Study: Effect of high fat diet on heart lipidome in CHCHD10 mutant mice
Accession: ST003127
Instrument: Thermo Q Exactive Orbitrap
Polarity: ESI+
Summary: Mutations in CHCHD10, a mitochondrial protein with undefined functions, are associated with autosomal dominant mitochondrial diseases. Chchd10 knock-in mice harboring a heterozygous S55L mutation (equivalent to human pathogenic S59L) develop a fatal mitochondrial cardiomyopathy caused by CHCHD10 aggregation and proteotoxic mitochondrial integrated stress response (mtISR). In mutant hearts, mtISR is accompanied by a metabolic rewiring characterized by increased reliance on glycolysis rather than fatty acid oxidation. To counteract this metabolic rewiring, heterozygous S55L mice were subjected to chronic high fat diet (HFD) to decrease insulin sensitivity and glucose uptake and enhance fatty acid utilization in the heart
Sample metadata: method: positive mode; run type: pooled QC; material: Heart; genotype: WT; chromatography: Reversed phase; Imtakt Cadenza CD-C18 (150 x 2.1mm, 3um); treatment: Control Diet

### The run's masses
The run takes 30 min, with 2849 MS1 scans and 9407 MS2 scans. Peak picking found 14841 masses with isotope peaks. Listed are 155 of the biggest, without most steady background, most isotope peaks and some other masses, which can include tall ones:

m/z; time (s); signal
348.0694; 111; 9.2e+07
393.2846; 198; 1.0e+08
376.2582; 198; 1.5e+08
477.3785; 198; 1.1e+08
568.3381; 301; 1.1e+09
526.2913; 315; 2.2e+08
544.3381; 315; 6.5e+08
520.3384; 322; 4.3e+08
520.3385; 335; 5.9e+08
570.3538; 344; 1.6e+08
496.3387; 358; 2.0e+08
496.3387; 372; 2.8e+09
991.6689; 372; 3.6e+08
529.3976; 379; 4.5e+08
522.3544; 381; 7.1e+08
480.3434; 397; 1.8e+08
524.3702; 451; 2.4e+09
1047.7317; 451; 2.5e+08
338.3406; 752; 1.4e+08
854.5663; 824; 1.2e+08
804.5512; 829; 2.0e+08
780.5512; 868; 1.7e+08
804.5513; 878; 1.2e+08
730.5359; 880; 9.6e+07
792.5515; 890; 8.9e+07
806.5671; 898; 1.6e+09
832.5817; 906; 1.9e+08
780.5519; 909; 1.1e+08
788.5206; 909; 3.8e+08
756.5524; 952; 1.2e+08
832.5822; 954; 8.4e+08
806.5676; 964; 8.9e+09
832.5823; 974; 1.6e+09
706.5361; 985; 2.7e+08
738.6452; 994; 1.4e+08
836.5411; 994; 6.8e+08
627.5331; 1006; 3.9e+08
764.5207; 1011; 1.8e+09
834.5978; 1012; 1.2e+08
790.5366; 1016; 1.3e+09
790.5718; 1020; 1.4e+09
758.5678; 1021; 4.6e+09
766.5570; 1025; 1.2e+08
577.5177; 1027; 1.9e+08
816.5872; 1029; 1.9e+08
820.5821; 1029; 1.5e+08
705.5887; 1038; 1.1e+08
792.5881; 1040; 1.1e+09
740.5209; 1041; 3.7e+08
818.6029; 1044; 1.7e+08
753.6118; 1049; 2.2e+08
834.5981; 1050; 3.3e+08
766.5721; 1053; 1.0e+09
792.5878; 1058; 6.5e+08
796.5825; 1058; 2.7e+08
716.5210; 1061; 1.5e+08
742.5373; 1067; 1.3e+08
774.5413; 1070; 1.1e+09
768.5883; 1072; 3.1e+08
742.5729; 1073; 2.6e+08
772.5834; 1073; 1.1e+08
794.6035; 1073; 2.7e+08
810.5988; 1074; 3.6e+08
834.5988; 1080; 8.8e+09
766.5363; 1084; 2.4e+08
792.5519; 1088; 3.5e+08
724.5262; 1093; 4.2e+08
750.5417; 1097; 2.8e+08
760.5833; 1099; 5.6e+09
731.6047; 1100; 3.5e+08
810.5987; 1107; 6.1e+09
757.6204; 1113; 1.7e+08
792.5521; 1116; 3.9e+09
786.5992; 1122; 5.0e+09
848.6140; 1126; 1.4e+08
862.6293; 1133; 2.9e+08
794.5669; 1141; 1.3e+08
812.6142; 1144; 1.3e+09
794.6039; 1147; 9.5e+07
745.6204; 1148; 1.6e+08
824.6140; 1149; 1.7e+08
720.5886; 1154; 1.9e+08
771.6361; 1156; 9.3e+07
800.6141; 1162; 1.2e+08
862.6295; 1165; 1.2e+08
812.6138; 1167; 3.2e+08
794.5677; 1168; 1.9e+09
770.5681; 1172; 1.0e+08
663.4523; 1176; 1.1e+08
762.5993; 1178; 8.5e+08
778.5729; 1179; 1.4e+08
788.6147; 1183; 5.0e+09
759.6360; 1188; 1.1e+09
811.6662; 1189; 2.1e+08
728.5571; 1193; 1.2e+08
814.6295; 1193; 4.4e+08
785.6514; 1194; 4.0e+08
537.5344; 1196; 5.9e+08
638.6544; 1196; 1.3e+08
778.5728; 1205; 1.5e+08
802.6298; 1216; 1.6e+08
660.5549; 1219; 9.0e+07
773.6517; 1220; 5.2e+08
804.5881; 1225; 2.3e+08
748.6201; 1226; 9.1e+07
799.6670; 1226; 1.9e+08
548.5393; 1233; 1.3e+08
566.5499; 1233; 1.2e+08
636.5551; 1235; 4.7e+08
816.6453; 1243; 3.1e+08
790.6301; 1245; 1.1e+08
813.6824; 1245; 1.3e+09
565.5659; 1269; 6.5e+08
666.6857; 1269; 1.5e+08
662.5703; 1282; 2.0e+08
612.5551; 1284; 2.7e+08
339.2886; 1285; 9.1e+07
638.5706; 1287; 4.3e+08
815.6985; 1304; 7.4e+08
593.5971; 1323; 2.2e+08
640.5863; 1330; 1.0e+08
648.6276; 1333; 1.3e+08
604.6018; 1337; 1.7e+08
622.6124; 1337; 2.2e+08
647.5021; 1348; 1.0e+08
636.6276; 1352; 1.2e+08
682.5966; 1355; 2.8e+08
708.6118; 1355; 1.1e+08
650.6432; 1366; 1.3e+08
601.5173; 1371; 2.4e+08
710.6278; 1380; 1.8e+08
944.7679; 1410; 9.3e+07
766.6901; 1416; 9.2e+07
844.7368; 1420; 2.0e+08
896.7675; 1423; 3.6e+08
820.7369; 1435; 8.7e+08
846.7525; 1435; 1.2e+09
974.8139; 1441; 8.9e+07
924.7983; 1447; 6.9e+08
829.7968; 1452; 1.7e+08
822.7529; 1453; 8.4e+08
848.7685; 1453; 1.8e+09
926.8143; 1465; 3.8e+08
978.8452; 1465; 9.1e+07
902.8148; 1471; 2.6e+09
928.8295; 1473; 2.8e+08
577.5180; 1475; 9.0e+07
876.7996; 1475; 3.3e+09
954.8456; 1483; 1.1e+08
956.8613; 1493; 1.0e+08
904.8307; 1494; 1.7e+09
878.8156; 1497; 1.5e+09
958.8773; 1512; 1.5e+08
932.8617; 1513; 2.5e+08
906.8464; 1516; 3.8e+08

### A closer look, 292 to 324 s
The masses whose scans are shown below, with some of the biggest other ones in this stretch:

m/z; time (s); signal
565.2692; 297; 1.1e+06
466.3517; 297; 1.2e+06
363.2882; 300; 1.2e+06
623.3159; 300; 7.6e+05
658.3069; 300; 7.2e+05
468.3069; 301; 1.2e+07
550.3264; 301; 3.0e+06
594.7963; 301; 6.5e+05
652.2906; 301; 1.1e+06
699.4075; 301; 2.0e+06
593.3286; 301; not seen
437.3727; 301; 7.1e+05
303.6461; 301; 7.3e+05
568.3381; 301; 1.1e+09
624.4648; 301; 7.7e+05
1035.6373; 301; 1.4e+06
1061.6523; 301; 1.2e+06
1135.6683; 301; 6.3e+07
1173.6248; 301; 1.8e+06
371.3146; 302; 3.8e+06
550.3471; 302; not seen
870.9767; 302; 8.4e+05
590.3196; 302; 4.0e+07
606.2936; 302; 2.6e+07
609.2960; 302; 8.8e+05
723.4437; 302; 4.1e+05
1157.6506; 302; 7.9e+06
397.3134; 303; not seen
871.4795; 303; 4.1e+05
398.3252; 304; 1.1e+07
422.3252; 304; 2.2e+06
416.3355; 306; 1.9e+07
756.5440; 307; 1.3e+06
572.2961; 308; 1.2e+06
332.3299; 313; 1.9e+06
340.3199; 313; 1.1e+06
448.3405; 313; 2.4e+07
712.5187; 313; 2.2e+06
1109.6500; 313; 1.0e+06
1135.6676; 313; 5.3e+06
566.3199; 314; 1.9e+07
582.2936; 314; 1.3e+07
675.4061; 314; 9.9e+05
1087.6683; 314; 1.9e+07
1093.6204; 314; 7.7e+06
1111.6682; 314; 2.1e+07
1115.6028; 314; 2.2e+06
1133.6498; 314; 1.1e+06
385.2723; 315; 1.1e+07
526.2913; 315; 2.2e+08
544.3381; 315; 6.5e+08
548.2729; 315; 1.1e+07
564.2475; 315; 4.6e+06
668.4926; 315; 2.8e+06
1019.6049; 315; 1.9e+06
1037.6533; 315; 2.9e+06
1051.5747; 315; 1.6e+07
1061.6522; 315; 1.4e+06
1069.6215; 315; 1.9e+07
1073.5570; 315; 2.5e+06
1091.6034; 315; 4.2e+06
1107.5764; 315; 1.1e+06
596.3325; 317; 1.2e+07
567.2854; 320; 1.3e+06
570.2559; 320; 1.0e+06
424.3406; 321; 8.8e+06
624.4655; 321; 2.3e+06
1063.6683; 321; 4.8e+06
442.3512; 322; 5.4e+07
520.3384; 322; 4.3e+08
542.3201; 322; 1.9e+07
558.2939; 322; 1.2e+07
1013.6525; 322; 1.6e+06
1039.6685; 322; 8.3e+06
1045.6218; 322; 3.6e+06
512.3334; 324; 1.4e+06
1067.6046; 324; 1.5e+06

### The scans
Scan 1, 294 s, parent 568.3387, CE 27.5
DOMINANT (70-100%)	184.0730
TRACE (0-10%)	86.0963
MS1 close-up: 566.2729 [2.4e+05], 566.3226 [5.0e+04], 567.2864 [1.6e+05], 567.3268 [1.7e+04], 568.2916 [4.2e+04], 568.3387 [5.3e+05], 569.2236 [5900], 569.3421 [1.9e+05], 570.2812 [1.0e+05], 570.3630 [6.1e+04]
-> Likely the lipid LPC 22:6 (C30H50NO7P, [M+H]+).
Peak assignments: 86.0963 = C5H12N+

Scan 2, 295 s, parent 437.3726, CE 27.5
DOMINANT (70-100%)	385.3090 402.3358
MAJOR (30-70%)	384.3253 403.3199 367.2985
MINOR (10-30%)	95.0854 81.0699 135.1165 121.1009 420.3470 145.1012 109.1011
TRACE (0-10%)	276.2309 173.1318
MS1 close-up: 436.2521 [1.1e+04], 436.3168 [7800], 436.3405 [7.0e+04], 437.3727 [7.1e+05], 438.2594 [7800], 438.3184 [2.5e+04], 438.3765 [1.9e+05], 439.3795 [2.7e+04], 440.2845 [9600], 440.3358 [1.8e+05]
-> Neutral losses: NH3 to 420.3470, H2O + NH3 to 402.3358. Tentative formulas, best first: C26H49N2O3+ 0.85. The first would be C26H48N2O3 as [M+H]+. Assuming C26H49N2O3+: peaks explained: 420.3470 C26H46NO3+, 402.3358 C26H44NO2+, 384.3253 C26H42NO+, 276.2309 C18H30NO+, 173.1318 C13H17+, 145.1012 C11H13+, 135.1165 C10H15+, 121.1009 C9H13+, 109.1011 C8H13+, 95.0854 C7H11+, 81.0699 C6H9+.

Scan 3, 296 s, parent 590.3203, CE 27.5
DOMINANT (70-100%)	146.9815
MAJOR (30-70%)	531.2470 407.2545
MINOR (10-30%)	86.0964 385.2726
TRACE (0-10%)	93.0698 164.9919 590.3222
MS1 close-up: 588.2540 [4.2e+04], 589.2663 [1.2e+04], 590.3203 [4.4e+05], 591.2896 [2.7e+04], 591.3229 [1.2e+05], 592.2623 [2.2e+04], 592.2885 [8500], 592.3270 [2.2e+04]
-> Comes out with scan 1, and the two masses fit one molecule, C30H50NO7P, as [M+H]+ there and [M+Na]+ here. Tentatively the lipid LPC 22:6 (C30H50NO7P, [M+Na]+).
Peak assignments: 590.3222 = C30H50NNaO7P+ precursor; 531.2470 = C27H41NaO7P+ loss of C3H9N; 385.2726 = C25H37O3+; 146.9815 = C2H5NaO4P+; 93.0698 = C7H9+; 86.0964 = C5H12N+

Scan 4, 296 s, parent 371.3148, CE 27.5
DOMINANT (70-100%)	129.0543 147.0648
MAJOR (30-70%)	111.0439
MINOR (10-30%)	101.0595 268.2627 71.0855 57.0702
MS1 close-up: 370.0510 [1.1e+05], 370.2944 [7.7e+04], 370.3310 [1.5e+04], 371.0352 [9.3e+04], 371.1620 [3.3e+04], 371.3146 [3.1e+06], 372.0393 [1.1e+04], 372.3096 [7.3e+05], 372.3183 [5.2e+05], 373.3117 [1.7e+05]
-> Level 2: Di(2-ethylhexyl) adipate | C22H42O4 | [M+H]+ | CCC(CCCC)COC(=O)CCCCC(=O)OCC(CC)CCCC. Belongs to Lipids and lipid-like molecules / Fatty Acyls.
Peak assignments: 147.0648 = C6H11O4+; 129.0543 = C6H9O3+; 111.0439 = C6H7O2+; 101.0595 = C5H9O2+; 71.0855 = C5H11+; 57.0702 = C4H9+

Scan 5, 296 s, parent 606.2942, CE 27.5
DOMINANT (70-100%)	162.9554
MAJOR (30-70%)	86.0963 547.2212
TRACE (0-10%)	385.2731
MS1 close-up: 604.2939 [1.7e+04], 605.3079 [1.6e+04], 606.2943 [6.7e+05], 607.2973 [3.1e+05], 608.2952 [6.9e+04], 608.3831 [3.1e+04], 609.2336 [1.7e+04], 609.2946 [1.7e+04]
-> Appears at about the same time as scan 1, and together they fit one molecule, C30H50NO7P, as [M+H]+ there and [M+K]+ here. Likely the lipid LPC 22:6 (C30H50NO7P, [M+K]+). Another ion of the same compound would help confirm this.
Peak assignments: 547.2212 = C27H41KO7P+ loss of C3H9N; 385.2731 = C25H37O3+; 162.9554 = C2H5KO4P+; 86.0963 = C5H12N+

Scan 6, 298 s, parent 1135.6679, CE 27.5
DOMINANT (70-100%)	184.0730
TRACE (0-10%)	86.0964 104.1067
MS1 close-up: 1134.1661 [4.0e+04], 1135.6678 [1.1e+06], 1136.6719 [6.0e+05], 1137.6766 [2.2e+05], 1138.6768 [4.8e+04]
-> Comes out with scan 1, and the two masses fit one molecule, C30H50NO7P, as [M+H]+ there and [2M+H]+ here. That would make the ion C60H101N2O14P2+.

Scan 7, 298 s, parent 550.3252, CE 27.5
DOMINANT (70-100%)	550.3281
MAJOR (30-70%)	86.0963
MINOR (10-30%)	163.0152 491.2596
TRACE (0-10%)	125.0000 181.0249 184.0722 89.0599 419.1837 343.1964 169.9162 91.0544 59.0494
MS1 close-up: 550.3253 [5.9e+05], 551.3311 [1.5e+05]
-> Best ion formula, uncertain: C30H49NO6P+. Class: Glycerophospholipids.
Possible structures for C30H49NO6P [M]+ (probability): CCC=CCC=CCC=CCC=CCC=CCC=CCCC(=O)OCC1COP(=O)(OCC[N+](C)(C)C)O1 (in silico): 0.09; none of these: 0.91
Peak assignments: 550.3281 = C30H49NO6P+ precursor; 181.0249 = C5H10O5P+; 163.0152 = C5H8O4P+; 125.0000 = C2H6O4P+; 86.0963 = C5H12N+

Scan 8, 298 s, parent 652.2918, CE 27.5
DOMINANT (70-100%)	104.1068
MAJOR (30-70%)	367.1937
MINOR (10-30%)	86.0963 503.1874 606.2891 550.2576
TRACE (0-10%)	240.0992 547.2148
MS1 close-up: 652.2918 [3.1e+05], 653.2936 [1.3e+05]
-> Small ions: 104.1068 C5H14NO+, 86.0963 C5H12N+. Often a marker: 104.1068 (choline); isomers are possible.

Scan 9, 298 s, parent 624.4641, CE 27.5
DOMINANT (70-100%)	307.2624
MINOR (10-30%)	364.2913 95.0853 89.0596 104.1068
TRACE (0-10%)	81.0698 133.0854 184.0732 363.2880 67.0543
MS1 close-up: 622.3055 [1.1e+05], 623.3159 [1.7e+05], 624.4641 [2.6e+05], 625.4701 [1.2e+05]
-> Small ions: 133.0854 C6H13O3+, 104.1068 C5H14NO+, 95.0853 C7H11+, 89.0596 C4H9O2+, 81.0698 C6H9+.

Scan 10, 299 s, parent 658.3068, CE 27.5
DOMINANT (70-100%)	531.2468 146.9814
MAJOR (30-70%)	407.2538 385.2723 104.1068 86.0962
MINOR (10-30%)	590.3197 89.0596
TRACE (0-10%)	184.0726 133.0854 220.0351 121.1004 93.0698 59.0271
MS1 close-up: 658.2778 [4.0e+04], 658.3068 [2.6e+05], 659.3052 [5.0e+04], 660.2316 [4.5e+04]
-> Small ions: 133.0854 C6H13O3+, 104.1068 C5H14NO+, 89.0596 C4H9O2+, 86.0962 C5H12N+. Often a marker: 104.1068 (choline); isomers are possible.

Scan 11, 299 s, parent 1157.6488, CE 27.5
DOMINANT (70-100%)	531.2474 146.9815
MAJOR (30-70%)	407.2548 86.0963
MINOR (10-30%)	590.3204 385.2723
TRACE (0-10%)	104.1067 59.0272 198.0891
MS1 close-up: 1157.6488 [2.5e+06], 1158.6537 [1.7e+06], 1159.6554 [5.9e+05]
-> Elutes with scan 1, and together they fit one molecule, C30H50NO7P, as [M+H]+ there and [2M+Na]+ here. The ion is then C60H100N2NaO14P2+.
Peak assignments: 146.9815 = C2H5NaO4P+; 104.1067 = C5H14NO+; 86.0963 = C5H12N+

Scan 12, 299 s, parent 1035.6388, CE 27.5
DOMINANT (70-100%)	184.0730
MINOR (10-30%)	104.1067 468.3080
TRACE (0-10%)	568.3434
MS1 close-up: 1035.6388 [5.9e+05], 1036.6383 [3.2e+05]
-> Tentatively the lipid LPC 18:3 (C26H48NO7P, [2M+H]+). Another ion of the same compound would help confirm this.
Peak assignments: 468.3080 = C22H47NO7P+; 104.1067 = C5H14NO+

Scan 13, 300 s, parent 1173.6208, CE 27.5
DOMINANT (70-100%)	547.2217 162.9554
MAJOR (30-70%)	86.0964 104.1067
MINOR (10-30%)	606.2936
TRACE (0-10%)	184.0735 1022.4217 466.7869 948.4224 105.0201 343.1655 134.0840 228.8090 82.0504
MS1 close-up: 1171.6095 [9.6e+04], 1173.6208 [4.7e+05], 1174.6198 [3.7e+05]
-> Small ions: 104.1067 C5H14NO+, 86.0964 C5H12N+. Often a marker: 104.1067 (choline); isomers are possible.

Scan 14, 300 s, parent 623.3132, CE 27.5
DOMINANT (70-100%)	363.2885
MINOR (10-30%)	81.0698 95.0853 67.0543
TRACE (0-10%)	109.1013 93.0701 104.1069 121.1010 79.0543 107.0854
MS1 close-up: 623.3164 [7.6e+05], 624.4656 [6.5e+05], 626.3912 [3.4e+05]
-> Small ions: 121.1010 C9H13+, 109.1013 C8H13+, 104.1069 C5H14NO+, 95.0853 C7H11+, 93.0701 C7H9+, 81.0698 C6H9+, 79.0543 C6H7+, 67.0543 C5H7+.

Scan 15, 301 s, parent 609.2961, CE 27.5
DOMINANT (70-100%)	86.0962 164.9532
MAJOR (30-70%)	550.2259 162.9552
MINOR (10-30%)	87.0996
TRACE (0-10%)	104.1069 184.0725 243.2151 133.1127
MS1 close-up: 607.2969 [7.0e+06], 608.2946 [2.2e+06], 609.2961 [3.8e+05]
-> Small ions: 104.1069 C5H14NO+, 86.0962 C5H12N+.

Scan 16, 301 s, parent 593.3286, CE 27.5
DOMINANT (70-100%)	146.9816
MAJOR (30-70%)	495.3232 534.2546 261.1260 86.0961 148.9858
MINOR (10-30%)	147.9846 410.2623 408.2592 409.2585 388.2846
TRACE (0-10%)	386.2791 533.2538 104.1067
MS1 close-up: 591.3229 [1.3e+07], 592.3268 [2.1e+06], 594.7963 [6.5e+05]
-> Neutral losses: C3H9N to 534.2546. Small ions: 104.1067 C5H14NO+, 86.0961 C5H12N+. Often a marker: 86.0961 (leucine or isoleucine immonium); isomers are possible.

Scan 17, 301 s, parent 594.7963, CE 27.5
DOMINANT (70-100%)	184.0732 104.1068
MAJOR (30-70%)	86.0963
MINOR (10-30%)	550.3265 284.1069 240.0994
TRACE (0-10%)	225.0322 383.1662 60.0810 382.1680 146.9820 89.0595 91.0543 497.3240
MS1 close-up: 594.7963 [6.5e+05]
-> Small ions: 104.1068 C5H14NO+, 86.0963 C5H12N+, 60.0810 C3H10N+. Often a marker: 104.1068 (choline); isomers are possible.

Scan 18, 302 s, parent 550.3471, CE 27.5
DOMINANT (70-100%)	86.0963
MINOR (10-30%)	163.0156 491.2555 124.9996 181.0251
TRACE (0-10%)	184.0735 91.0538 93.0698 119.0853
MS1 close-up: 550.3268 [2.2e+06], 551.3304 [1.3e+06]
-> Small ions: 91.0538 C7H7+, 86.0963 C5H12N+. Tentative formulas, best first: C27H53NO8P+ 0.11.

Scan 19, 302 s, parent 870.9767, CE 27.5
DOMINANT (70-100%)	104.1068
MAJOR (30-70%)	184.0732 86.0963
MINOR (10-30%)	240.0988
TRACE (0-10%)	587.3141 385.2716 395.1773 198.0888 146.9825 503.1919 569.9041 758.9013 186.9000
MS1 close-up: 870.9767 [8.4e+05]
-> Small ions: 104.1068 C5H14NO+, 86.0963 C5H12N+. Often a marker: 104.1068 (choline); isomers are possible.

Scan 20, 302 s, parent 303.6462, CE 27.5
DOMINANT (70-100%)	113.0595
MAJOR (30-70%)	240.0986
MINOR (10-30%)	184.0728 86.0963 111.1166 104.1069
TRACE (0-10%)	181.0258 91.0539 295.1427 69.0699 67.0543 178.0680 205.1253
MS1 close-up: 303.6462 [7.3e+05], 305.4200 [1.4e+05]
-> Small ions: 91.0539 C7H7+, 86.0963 C5H12N+.

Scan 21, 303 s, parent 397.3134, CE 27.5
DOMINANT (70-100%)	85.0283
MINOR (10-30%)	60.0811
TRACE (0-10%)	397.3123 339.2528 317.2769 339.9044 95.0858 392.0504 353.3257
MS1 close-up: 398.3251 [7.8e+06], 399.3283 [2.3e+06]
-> Ion formula C23H42NO4+; adduct and structure open. Class: Fatty Acyls. The selected precursor is its M+1 isotope peak.

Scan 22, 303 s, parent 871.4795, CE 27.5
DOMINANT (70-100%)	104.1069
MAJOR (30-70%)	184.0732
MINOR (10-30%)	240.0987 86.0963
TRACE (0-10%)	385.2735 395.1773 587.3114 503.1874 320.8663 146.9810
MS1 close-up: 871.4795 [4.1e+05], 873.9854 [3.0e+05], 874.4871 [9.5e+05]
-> Small ions: 104.1069 C5H14NO+, 86.0963 C5H12N+. Often a marker: 104.1069 (choline); isomers are possible.

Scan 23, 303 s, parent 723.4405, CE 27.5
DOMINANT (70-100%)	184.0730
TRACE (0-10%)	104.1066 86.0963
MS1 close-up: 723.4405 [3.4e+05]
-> Small ions: 104.1066 C5H14NO+. Tentative formulas, best first: C38H63N2O11+ 0.10.

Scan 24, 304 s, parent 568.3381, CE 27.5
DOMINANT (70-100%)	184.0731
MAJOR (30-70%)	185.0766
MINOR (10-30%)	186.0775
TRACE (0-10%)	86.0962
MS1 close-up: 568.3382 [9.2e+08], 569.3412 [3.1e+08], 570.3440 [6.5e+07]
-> Likely the lipid LPC 22:6 (C30H50NO7P, [M+H]+).
Peak assignments: 86.0962 = C5H12N+

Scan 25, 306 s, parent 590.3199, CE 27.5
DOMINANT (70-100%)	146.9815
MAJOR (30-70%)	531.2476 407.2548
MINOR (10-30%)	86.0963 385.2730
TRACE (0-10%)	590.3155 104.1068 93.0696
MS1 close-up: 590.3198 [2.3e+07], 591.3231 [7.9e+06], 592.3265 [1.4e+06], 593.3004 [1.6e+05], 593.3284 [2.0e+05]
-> Elutes with scan 1, and the two masses fit one molecule, C30H50NO7P, as [M+H]+ there and [M+Na]+ here. Tentatively the lipid LPC 22:6 (C30H50NO7P, [M+Na]+).
Peak assignments: 590.3155 = C30H50NNaO7P+ precursor; 531.2476 = C27H41NaO7P+ loss of C3H9N; 385.2730 = C25H37O3+; 146.9815 = C2H5NaO4P+; 86.0963 = C5H12N+

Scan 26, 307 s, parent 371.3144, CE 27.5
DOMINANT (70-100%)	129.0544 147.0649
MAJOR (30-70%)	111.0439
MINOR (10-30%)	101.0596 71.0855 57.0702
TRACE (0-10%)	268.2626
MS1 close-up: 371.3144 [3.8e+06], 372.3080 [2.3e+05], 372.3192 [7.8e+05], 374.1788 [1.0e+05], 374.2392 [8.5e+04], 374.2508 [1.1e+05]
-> Neutral formula C22H42O4 ([M+H]+); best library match Di(2-ethylhexyl) adipate, SMILES C(CC)CC(CC)COC(=O)CCCCC(=O)OCC(CC)CCCC. (Lipids and lipid-like molecules > Fatty Acyls).
Peak assignments: 147.0649 = C6H11O4+; 129.0544 = C6H9O3+; 111.0439 = C6H7O2+; 101.0596 = C5H9O2+; 71.0855 = C5H11+; 57.0702 = C4H9+

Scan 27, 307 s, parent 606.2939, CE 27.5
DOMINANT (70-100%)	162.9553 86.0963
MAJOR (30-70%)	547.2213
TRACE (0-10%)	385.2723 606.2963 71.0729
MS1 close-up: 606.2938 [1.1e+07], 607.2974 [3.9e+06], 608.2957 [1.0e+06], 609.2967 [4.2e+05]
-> This mass peaks at the same time as that of scan 1, and the two masses fit one molecule, C30H50NO7P, as [M+H]+ there and [M+K]+ here. Likely the lipid LPC 22:6 (C30H50NO7P, [M+K]+). Another ion of the same compound would help confirm this.
Peak assignments: 606.2963 = C30H50KNO7P+ precursor; 547.2213 = C27H41KO7P+ loss of C3H9N; 162.9553 = C2H5KO4P+; 86.0963 = C5H12N+

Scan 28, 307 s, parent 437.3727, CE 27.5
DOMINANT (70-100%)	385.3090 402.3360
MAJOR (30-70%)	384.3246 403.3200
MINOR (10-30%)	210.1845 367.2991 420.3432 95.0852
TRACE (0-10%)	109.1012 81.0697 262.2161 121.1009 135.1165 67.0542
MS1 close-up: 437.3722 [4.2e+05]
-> Neutral losses: H2O + NH3 to 402.3360. Tentative formulas, best first: C26H49N2O3+ 0.67. The first would be C26H48N2O3 as [M+H]+. Assuming C26H49N2O3+: peaks explained: 402.3360 C26H44NO2+, 384.3246 C26H42NO+, 262.2161 C17H28NO+, 210.1845 C13H24NO+, 135.1165 C10H15+, 121.1009 C9H13+, 109.1012 C8H13+, 95.0852 C7H11+, 81.0697 C6H9+, 67.0542 C5H7+.

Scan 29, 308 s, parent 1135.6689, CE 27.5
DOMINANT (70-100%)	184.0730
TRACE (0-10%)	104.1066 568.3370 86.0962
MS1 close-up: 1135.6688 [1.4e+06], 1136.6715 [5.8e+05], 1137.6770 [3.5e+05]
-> This mass peaks at the same time as that of scan 1, and together they fit one molecule, C30H50NO7P, as [M+H]+ there and [2M+H]+ here. The ion is then C60H101N2O14P2+.
Peak assignments: 104.1066 = C5H14NO+

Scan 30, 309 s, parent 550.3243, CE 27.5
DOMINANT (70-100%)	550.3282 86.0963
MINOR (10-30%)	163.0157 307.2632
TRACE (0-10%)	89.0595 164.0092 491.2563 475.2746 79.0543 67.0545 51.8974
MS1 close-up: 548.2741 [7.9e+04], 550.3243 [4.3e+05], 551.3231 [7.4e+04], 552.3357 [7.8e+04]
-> Small ions: 89.0595 C4H9O2+, 86.0963 C5H12N+, 79.0543 C6H7+, 67.0545 C5H7+. Often a marker: 86.0963 (leucine or isoleucine immonium); isomers are possible. Tentative formulas, best first: C30H45N3NaO5+ 0.19.

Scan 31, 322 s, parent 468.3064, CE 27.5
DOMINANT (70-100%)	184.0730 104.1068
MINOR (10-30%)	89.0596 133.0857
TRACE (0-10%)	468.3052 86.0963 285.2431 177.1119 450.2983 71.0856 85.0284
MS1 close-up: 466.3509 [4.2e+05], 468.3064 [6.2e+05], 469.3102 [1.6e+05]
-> Fragments are those of a lysophosphatidylcholine. Mass fits LPC 14:0, C22H46NO7P, as [M+H]+. The spectrum gives chain length, not branching or attachment site.
Peak assignments: 468.3052 = C22H47NO7P+ precursor; 450.2983 = C22H45NO6P+ loss of H2O; 285.2431 = C17H33O3+ loss of C5H14NO4P; 177.1119 = C8H17O4+; 133.0857 = C6H13O3+; 104.1068 = C5H14NO+; 89.0596 = C4H9O2+; 86.0963 = C5H12N+; 71.0856 = C5H11+

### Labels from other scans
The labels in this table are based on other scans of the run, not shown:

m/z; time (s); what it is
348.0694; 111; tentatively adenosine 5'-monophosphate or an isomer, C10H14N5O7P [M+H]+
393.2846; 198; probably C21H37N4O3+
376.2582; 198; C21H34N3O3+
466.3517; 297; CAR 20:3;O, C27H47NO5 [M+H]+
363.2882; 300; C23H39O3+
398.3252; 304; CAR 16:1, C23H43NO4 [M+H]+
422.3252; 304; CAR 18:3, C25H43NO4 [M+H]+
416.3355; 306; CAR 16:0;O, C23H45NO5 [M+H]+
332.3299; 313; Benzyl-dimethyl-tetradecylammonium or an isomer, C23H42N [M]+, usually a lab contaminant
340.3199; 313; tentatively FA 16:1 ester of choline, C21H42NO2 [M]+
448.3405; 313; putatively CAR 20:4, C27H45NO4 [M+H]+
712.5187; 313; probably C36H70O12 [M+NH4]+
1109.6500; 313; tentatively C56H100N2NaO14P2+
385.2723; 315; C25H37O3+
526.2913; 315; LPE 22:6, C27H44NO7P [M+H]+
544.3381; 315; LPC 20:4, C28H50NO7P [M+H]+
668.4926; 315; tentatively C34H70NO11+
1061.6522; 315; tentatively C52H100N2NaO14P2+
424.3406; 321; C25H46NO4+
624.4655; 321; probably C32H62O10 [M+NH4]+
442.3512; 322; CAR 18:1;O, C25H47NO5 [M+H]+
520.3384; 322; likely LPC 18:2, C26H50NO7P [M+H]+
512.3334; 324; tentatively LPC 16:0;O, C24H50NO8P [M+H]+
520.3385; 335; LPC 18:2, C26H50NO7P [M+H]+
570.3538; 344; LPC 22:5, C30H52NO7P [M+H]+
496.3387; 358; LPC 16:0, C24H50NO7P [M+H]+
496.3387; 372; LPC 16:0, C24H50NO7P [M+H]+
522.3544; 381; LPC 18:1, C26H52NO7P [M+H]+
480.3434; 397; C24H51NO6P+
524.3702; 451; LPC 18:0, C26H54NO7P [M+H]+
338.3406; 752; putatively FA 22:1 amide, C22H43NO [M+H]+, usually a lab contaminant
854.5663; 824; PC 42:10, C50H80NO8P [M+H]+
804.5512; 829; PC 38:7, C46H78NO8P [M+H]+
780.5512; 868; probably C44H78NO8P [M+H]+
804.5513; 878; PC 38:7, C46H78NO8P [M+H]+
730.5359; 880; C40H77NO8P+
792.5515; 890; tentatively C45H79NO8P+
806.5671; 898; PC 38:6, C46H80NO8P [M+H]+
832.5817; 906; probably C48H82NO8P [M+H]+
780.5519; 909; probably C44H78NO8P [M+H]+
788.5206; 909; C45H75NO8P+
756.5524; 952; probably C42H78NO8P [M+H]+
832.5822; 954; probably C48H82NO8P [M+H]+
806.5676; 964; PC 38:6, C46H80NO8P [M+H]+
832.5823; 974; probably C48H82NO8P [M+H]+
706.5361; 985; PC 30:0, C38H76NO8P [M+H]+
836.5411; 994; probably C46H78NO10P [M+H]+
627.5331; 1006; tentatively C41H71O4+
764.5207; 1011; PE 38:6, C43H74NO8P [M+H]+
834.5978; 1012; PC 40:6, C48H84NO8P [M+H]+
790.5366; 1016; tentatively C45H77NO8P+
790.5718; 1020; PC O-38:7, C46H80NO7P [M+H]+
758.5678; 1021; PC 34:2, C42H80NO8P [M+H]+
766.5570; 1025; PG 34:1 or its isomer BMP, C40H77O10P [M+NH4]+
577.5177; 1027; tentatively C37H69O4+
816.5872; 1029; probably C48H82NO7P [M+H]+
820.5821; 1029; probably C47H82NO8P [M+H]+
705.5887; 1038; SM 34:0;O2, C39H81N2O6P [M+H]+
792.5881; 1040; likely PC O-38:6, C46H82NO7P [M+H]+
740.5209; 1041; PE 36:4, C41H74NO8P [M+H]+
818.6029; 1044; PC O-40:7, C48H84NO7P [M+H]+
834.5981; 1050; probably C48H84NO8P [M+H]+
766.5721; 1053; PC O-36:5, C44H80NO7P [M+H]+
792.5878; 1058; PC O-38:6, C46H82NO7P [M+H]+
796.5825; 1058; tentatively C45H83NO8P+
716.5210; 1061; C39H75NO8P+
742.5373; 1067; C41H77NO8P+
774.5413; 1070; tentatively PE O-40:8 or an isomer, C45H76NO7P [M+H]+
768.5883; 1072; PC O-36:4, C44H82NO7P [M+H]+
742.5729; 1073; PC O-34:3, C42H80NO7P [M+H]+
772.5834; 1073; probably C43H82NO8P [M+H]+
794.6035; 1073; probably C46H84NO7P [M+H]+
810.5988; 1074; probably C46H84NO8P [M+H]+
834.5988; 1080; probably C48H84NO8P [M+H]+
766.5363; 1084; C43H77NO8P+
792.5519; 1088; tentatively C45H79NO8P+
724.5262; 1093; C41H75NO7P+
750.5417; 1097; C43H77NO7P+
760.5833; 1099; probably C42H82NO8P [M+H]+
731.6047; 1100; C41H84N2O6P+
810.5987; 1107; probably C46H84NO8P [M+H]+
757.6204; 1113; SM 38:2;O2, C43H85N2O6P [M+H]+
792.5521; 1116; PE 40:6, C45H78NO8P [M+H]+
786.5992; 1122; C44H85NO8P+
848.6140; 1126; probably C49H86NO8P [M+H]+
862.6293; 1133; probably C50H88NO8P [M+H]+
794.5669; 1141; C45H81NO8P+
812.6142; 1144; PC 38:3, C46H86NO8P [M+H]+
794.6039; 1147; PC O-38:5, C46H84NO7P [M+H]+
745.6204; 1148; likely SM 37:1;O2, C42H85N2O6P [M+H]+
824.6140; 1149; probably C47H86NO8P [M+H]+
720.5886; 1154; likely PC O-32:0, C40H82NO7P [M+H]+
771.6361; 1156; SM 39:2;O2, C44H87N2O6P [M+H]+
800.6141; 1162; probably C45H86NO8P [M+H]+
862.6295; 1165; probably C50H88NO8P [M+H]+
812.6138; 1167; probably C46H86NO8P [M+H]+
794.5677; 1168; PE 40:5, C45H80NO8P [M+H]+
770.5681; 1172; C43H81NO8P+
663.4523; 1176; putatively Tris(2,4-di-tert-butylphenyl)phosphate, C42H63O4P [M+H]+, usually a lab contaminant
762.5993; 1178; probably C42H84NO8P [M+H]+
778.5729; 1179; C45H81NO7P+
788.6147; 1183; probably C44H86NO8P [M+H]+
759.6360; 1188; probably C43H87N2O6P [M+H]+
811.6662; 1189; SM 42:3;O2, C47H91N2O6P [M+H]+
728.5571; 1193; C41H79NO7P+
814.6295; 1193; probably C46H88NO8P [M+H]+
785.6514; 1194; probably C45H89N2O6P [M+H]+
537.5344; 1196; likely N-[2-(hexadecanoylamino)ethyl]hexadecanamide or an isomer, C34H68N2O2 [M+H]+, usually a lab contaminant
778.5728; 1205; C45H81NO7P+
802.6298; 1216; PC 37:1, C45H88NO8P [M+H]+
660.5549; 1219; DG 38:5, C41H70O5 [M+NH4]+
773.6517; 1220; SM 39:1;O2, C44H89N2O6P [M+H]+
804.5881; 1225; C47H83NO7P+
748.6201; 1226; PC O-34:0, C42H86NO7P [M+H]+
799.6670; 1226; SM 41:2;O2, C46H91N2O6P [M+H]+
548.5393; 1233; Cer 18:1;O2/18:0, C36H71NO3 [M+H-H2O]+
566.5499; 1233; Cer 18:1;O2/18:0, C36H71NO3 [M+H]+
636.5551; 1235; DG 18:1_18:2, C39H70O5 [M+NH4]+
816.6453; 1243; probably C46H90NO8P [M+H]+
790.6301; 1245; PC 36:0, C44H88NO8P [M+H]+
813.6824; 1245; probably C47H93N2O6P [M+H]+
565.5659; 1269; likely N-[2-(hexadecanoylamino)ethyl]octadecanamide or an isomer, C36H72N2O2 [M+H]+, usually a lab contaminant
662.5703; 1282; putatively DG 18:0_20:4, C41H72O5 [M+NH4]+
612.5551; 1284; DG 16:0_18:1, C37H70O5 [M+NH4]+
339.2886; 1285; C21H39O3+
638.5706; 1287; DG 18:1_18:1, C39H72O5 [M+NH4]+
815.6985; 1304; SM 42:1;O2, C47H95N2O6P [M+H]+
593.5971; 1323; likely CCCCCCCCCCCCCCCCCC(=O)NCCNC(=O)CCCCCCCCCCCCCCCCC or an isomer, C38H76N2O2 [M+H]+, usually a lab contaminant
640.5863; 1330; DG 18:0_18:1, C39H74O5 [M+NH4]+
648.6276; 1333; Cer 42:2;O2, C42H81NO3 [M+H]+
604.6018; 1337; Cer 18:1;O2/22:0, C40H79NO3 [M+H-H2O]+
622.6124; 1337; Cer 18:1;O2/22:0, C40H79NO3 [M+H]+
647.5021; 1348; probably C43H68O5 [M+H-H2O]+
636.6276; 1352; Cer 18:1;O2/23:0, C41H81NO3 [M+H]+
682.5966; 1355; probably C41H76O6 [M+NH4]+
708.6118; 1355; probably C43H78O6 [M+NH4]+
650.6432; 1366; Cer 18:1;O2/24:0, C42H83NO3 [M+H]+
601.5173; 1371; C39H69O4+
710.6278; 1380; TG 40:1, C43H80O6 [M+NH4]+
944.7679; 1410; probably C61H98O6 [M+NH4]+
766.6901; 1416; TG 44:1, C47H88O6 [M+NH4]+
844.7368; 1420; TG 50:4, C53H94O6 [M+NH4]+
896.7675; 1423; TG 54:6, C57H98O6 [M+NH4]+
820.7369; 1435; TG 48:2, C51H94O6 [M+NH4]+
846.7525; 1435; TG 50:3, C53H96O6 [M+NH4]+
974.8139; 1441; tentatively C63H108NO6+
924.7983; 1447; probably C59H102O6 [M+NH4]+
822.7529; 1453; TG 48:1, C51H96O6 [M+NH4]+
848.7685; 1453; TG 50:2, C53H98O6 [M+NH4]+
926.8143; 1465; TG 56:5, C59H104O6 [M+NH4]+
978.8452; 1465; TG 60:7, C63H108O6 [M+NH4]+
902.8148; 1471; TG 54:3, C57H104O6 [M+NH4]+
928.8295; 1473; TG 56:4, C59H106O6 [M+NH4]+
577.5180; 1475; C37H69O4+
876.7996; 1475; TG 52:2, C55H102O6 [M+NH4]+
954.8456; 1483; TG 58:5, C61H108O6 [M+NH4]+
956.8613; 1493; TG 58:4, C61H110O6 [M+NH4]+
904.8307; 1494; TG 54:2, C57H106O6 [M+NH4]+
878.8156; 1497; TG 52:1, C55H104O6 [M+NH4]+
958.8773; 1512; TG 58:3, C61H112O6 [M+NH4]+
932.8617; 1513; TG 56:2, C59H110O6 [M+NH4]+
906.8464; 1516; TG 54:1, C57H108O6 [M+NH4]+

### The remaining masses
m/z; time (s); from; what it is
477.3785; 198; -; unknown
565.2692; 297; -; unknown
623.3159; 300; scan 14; unknown
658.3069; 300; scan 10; unknown
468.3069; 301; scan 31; LPC 14:0, C22H46NO7P [M+H]+
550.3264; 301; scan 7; tentatively C30H49NO6P+
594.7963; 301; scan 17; unknown
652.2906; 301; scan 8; unknown
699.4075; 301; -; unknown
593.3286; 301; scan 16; unknown
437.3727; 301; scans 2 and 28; unknown
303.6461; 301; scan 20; unknown
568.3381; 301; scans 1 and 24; likely LPC 22:6, C30H50NO7P [M+H]+
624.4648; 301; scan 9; unknown
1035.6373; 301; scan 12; tentatively LPC 18:3, C26H48NO7P [2M+H]+
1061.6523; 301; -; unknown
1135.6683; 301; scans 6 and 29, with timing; probably [2M+H]+ of the molecule that gives 568.3381 (likely LPC 22:6)
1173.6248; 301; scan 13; unknown
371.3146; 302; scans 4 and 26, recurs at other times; putatively Di(2-ethylhexyl) adipate, C22H42O4 [M+H]+, usually a lab contaminant (perhaps background, or a peak's tail)
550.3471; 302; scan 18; unknown
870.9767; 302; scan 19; unknown
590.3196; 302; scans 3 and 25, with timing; probably [M+Na]+ of the molecule that gives 568.3381 (likely LPC 22:6)
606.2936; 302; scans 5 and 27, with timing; probably [M+K]+ of the molecule that gives 568.3381 (likely LPC 22:6)
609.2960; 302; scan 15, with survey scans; probably an isotope peak of 606.2936
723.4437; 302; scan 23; unknown
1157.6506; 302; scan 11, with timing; probably [2M+Na]+ of the molecule that gives 568.3381 (likely LPC 22:6)
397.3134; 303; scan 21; perhaps an isotope peak of C23H42NO4+ (not in the survey scan, so doubtful)
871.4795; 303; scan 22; unknown
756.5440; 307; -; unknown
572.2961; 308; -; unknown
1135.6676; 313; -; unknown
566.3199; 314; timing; probably [M+Na]+ of the molecule that gives 544.3381 (LPC 20:4)
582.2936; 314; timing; probably [M+K]+ of the molecule that gives 544.3381 (LPC 20:4)
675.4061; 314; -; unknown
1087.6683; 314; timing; probably [2M+H]+ of the molecule that gives 544.3381 (LPC 20:4)
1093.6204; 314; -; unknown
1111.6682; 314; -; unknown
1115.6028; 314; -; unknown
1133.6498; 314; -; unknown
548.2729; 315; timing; probably [M+Na]+ of the molecule that gives 526.2913 (LPE 22:6)
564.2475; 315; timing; probably [M+K]+ of the molecule that gives 526.2913 (LPE 22:6)
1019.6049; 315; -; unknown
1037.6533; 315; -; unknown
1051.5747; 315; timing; probably [2M+H]+ of the molecule that gives 526.2913 (LPE 22:6)
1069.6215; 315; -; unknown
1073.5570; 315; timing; probably [2M+Na]+ of the molecule that gives 526.2913 (LPE 22:6)
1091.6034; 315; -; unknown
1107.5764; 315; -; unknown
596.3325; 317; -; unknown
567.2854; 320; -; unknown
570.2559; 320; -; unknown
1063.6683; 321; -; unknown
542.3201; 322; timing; probably [M+Na]+ of the molecule that gives 520.3384 (likely LPC 18:2)
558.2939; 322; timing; probably [M+K]+ of the molecule that gives 520.3384 (likely LPC 18:2)
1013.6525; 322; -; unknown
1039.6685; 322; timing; probably [2M+H]+ of the molecule that gives 520.3384 (likely LPC 18:2)
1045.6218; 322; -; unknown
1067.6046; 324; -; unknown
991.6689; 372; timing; probably [2M+H]+ of the molecule that gives 496.3387 (LPC 16:0)
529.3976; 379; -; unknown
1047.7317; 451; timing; probably [2M+H]+ of the molecule that gives 524.3702 (LPC 18:0)
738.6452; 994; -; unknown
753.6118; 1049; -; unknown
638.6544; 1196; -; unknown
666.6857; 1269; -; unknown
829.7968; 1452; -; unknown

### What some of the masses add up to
- At 301 s, 5 masses probably come from one molecule, likely LPC 22:6 (C30H50NO7P): 568.3381 [M+H]+, 590.3196 [M+Na]+, 606.2936 [M+K]+, 1135.6683 [2M+H]+ and 1157.6506 [2M+Na]+.
- At 315 s, 4 masses probably come from one molecule, LPC 20:4 (C28H50NO7P): 544.3381 [M+H]+, 566.3199 [M+Na]+, 582.2936 [M+K]+ and 1087.6683 [2M+H]+.
- At 315 s, 5 masses probably come from one molecule, LPE 22:6 (C27H44NO7P): 526.2913 [M+H]+, 548.2729 [M+Na]+, 564.2475 [M+K]+, 1051.5747 [2M+H]+ and 1073.5570 [2M+Na]+.
- At 322 s, 4 masses probably come from one molecule, likely LPC 18:2 (C26H50NO7P): 520.3384 [M+H]+, 542.3201 [M+Na]+, 558.2939 [M+K]+ and 1039.6685 [2M+H]+.
- At 372 s, 2 masses probably come from one molecule, LPC 16:0 (C24H50NO7P): 496.3387 [M+H]+ and 991.6689 [2M+H]+.
- At 451 s, 2 masses probably come from one molecule, LPC 18:0 (C26H54NO7P): 524.3702 [M+H]+ and 1047.7317 [2M+H]+.